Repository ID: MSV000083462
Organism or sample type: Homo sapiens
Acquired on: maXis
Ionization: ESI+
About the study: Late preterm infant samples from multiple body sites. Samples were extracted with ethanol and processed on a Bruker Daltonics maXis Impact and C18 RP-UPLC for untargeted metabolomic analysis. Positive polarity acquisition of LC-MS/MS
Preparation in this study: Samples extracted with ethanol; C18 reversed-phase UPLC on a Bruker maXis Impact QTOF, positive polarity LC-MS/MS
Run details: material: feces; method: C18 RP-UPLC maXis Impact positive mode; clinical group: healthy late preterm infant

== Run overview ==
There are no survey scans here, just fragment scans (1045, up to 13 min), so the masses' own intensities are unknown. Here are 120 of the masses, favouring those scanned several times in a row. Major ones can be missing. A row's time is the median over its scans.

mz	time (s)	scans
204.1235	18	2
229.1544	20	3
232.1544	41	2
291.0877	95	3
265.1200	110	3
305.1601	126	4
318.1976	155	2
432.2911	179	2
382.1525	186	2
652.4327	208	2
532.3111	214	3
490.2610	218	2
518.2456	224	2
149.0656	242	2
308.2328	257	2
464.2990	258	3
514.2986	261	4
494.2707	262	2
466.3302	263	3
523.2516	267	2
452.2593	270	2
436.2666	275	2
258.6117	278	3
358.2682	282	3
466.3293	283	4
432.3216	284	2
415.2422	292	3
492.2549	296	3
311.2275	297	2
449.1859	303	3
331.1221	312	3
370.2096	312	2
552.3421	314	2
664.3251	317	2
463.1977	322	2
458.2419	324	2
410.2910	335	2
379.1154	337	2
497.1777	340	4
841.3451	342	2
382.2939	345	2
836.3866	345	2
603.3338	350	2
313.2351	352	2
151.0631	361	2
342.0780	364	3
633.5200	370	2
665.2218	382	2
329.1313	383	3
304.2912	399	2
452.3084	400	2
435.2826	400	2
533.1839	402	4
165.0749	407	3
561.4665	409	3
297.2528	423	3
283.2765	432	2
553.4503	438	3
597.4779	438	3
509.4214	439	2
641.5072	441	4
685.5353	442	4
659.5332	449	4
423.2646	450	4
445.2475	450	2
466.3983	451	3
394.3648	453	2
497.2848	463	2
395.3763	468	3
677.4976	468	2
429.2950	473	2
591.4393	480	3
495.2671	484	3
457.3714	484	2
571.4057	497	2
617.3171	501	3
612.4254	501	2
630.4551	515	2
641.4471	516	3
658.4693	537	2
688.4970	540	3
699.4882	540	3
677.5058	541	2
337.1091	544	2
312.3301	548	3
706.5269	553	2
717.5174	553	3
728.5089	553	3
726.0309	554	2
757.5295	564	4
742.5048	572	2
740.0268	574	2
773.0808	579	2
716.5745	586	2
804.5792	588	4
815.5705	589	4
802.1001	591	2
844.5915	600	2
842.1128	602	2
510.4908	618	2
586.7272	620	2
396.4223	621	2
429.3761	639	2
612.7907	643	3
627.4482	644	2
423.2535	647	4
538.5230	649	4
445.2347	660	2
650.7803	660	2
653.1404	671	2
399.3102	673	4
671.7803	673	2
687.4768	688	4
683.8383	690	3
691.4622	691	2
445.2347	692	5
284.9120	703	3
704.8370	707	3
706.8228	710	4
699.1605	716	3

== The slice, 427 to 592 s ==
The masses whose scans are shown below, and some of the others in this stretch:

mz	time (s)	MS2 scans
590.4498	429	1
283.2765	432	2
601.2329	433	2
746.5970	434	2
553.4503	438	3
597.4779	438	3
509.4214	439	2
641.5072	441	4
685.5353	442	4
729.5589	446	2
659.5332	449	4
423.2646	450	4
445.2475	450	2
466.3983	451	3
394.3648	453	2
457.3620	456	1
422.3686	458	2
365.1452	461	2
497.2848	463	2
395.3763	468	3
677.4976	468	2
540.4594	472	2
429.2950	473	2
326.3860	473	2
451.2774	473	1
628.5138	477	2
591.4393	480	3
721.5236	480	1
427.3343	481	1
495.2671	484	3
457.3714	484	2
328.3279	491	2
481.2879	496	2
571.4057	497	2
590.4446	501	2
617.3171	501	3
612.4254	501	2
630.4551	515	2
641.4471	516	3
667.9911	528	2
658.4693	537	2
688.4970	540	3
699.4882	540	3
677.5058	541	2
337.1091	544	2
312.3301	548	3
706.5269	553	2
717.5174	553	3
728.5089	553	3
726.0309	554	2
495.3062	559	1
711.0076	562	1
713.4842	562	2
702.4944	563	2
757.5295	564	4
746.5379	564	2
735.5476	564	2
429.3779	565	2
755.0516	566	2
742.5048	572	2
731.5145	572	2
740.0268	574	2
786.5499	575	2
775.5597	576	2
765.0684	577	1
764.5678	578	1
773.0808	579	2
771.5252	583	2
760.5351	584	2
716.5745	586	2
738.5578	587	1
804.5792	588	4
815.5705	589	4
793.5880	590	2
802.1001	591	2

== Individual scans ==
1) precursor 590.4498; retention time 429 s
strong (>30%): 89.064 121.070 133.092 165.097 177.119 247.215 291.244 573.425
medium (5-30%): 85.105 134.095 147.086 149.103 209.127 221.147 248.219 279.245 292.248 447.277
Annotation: Tentative composition C35H60NO6+. This spectrum alone may not be enough to confirm it.

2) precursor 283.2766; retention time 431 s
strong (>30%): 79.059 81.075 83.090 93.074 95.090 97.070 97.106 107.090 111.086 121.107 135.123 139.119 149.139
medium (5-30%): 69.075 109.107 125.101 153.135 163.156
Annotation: Not annotated.

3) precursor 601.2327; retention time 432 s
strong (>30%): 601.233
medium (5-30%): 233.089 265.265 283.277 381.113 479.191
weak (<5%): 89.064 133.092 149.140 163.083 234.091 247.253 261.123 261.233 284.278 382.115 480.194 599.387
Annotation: By mass alone: 149.140 C5H17N4O+.

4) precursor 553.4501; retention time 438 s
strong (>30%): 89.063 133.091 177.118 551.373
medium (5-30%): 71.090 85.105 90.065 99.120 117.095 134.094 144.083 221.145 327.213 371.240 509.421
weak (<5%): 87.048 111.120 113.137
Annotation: Tentative composition C28H61N2O8+. Another ion of the same compound would help confirm this. Much of the strong signal is not assigned to this ion.

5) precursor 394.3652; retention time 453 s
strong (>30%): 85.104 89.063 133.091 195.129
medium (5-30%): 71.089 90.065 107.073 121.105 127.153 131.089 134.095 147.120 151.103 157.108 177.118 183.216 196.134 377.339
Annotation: Losses from the precursor: NH3 to 377.339.

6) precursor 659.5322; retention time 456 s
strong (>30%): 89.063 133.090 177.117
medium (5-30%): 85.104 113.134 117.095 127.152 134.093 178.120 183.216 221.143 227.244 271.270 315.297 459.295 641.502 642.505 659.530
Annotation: Losses from the precursor: NH3 to 642.505. By mass alone: 113.134 C8H17+.

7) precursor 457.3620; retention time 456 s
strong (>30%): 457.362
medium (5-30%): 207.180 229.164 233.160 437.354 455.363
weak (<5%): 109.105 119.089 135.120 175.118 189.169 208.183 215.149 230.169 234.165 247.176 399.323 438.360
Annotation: Losses from the precursor: HF to 437.354.

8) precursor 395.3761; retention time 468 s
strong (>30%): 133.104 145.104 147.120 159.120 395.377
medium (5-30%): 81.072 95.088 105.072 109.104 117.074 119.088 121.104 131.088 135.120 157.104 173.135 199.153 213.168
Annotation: By mass alone: 81.072 C6H9+.

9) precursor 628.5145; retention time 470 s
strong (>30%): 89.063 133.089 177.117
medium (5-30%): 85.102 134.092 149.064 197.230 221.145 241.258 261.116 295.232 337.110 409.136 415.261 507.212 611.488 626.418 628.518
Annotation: Losses from the precursor: NH3 to 611.488. By mass alone: 85.102 C6H13+.

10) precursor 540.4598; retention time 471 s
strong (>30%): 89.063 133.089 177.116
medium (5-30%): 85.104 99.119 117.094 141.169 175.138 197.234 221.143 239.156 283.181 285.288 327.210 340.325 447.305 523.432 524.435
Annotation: Tentative composition C32H62NO5+. This scan alone may not settle the call.
Peak assignments: m/z 524.435 C31H58NO5+ (loss of CH4); m/z 523.432 C32H59O5+ (loss of NH3); m/z 340.325 C21H42NO2+

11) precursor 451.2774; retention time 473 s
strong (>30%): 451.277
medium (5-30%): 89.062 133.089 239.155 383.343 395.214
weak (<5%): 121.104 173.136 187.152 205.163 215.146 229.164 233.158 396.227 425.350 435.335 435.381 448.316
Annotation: Losses from the precursor: C4H8 to 395.214.

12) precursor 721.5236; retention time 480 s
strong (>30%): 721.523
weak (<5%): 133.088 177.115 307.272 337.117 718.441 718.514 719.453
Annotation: Tentative composition C40H74NaO9+. Another ion of the same compound would help confirm this.

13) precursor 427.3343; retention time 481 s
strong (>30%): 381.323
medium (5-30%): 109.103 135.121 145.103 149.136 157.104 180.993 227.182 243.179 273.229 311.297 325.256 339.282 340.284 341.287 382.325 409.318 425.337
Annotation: By mass alone: 109.103 C8H13+.

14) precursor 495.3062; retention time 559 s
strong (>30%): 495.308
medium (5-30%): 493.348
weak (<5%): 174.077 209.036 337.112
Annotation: Composition C29H45NaO3P+; not identified further. Another ion of the same compound would help confirm this.

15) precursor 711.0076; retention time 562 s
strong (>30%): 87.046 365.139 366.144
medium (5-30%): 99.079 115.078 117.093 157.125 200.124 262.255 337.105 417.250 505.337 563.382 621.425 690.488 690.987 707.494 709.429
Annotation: By mass alone: 157.125 C9H17O2+, 115.078 C6H11O2+, 87.046 C4H7O2+.

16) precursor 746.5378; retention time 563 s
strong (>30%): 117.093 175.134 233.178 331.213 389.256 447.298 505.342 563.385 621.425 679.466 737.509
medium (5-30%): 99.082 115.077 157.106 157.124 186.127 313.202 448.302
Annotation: By mass alone: 99.082 C6H11O+. Ranked ion formulas (unconfirmed): C40H76NO11+ 0.09.

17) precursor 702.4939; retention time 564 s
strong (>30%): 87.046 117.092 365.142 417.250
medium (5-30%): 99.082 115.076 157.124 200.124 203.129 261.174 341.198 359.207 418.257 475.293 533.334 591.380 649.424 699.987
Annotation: By mass alone: 87.046 C4H7O2+. Ranked ion formulas (unconfirmed): C41H68NO8+ 0.16.

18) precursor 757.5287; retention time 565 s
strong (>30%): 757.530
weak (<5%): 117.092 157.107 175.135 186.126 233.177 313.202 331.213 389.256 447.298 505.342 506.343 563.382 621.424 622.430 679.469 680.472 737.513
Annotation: Tentative composition C42H75N2NaO6P+. Another ion of the same compound would help confirm this.
Peak assignments: m/z 757.530 precursor; m/z 117.092 C6H13O2+

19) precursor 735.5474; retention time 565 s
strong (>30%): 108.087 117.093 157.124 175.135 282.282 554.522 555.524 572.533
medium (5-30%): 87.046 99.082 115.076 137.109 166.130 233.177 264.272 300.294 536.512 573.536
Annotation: Tentative composition C42H76N2O6P+. This scan alone may not settle the call.
Peak assignments: m/z 300.294 C18H38NO2+; m/z 282.282 C18H36NO+; m/z 264.272 C18H34N+; m/z 157.124 C9H17O2+; m/z 117.093 C6H13O2+; m/z 115.076 C6H11O2+; m/z 99.082 C6H11O+; m/z 87.046 C4H7O2+

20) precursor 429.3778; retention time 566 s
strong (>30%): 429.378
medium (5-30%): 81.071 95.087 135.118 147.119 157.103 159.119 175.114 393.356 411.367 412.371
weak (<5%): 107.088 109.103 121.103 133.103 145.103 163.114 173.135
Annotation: [M+H]+ of C29H48O2; a weak lead is CCC(CCC(C)C1CCC2C3C(=O)C=C4CC(O)CCC4(C)C3CCC12C)C(C)C or something close to it.
Peak assignments: m/z 429.378 precursor; m/z 411.367 C29H47O+ (loss of H2O); m/z 393.356 C29H45+ (loss of 2 H2O); m/z 175.114 C12H15O+; m/z 173.135 C13H17+; m/z 163.114 C11H15O+; m/z 159.119 C12H15+; m/z 157.103 C12H13+; m/z 147.119 C11H15+; m/z 145.103 C11H13+; m/z 135.118 C10H15+; m/z 133.103 C10H13+; m/z 121.103 C9H13+; m/z 109.103 C8H13+; m/z 107.088 C8H11+; m/z 95.087 C7H11+; m/z 81.071 C6H9+
Ranked candidates for C29H48O2 [M+H]+: CCC(CCC(C)C1CCC2C3C(=O)C=C4CC(O)CCC4(C)C3CCC12C)C(C)C 35%; CCC(CCC(C)C1CCC2C3C(C=O)=C4CC(O)CCC4(C)C3CCC12C)C(C)C 7%; Stigmastane-3,6-dione, CCC(CCC(C)C1CCC2C3CC(=O)C4CC(=O)CCC4(C)C3CCC12C)C(C)C 5%; something else 53%

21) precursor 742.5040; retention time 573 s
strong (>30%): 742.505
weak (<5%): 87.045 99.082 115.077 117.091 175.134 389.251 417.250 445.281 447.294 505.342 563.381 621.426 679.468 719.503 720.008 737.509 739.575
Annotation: By mass alone: 87.045 C4H7O2+. Ranked ion formulas (unconfirmed): C40H73NO9P+ 0.29.

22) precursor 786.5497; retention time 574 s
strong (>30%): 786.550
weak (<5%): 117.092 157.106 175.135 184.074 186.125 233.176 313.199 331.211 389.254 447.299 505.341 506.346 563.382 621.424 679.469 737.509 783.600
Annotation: A weak lead: PC O-36:6, C44H78NO7P, [M+Na]+. Another ion of the same compound would help confirm this.
Peak assignments: m/z 786.550 precursor; m/z 233.176 C12H25O4+; m/z 186.125 C11H17NNa+; m/z 175.135 C9H19O3+; m/z 117.092 C6H13O2+

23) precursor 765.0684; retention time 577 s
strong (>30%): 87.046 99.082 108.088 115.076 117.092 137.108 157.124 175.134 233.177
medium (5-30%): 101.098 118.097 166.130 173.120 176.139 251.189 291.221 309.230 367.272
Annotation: By mass alone: 101.098 C6H13O+, 87.046 C4H7O2+.

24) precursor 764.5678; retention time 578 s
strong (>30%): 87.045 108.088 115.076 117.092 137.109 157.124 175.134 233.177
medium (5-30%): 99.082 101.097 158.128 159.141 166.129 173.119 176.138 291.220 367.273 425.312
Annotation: Comes out with scan 22, and the two masses fit one molecule, C44H78NO7P, as [M+Na]+ there and [M+H]+ here. A weak lead: PC O-36:6, C44H78NO7P, [M+H]+. This scan alone may not settle the call.
Peak assignments: m/z 233.177 C12H25O4+; m/z 175.134 C9H19O3+; m/z 173.119 C9H17O3+; m/z 157.124 C9H17O2+; m/z 117.092 C6H13O2+; m/z 115.076 C6H11O2+; m/z 101.097 C6H13O+; m/z 99.082 C6H11O+; m/z 87.045 C4H7O2+

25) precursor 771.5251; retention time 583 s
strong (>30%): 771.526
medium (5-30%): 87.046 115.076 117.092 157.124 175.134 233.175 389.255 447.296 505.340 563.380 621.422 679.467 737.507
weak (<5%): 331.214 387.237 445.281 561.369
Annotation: By mass alone: 87.046 C4H7O2+.

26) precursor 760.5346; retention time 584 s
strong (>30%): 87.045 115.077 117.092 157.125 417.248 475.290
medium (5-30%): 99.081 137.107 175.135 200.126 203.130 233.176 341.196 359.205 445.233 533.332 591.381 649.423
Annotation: By mass alone: 157.125 C9H17O2+, 87.045 C4H7O2+.

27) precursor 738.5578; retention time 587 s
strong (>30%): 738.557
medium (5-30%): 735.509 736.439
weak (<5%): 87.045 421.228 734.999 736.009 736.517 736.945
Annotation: Composition C40H77NNaO9+; not identified further. Another ion of the same compound would help confirm this.

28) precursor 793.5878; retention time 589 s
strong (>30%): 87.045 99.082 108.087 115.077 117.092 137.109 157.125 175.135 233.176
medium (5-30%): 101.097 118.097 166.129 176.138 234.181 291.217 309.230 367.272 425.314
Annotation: By mass alone: 157.125 C9H17O2+, 137.109 C8H13N2+, 87.045 C4H7O2+.

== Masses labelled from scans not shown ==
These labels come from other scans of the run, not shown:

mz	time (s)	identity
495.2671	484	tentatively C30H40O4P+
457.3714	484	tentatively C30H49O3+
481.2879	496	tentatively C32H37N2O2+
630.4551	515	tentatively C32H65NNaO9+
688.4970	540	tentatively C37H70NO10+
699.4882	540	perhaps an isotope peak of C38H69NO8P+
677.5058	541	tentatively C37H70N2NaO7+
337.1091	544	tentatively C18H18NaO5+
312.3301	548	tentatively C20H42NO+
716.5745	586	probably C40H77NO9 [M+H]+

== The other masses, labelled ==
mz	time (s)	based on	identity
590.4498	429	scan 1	tentatively C35H60NO6+
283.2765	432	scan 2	unassigned
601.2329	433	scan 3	unassigned
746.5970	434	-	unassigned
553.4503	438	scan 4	tentatively C28H61N2O8+ (the spectrum may be mixed)
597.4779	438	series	likely a PEG-type polymer or detergent, one of a series 44.026 Da apart in neutral mass
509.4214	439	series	likely a PEG-type polymer or detergent, one of a series 44.026 Da apart in neutral mass
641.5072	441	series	likely a PEG-type polymer or detergent, one of a series 44.026 Da apart in neutral mass
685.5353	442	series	likely a PEG-type polymer or detergent, one of a series 44.026 Da apart in neutral mass
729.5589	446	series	likely a PEG-type polymer or detergent, one of a series 44.026 Da apart in neutral mass
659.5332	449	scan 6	unassigned
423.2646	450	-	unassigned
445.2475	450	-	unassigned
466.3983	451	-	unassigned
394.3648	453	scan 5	unassigned
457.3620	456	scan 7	unassigned
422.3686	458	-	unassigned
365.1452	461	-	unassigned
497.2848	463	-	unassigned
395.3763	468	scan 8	unassigned
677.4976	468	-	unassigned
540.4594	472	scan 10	tentatively C32H62NO5+
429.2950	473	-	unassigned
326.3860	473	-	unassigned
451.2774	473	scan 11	unassigned
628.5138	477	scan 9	unassigned
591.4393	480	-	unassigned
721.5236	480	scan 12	tentatively C40H74NaO9+
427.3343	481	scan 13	unassigned
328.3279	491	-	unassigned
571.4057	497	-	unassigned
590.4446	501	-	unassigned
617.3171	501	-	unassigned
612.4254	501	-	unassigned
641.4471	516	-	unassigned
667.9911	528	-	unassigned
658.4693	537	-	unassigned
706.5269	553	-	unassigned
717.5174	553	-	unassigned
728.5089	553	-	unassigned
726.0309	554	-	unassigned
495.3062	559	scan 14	probably C29H45NaO3P+
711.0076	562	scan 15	unassigned
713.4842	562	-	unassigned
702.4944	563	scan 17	unassigned
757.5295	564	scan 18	tentatively C42H75N2NaO6P+
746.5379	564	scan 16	unassigned
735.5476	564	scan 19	tentatively C42H76N2O6P+
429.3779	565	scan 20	tentatively CCC(CCC(C)C1CCC2C3C(=O)C=C4CC(O)CCC4(C)C3CCC12C)C(C)C or an isomer, C29H48O2 [M+H]+
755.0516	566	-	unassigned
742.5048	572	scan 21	unassigned
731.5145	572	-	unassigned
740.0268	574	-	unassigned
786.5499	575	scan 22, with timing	probably [M+Na]+ of the molecule that gives 764.5678 (tentatively PC O-36:6)
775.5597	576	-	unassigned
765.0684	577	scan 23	unassigned
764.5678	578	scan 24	tentatively PC O-36:6, C44H78NO7P [M+H]+
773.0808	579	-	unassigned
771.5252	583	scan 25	unassigned
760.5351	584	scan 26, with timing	probably [M+2Na-H]+ of the molecule that gives 716.5745 (C40H77NO9)
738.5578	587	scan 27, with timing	probably [M+Na]+ of the molecule that gives 716.5745 (C40H77NO9)
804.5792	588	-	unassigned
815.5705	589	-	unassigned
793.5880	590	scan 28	unassigned
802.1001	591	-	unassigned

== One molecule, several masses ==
- At 578 s, 2 masses probably come from one molecule, tentatively PC O-36:6 (C44H78NO7P): 764.5678 [M+H]+ and 786.5499 [M+Na]+.
- At 586 s, 3 masses probably come from one molecule, C40H77NO9: 716.5745 [M+H]+, 738.5578 [M+Na]+ and 760.5351 [M+2Na-H]+.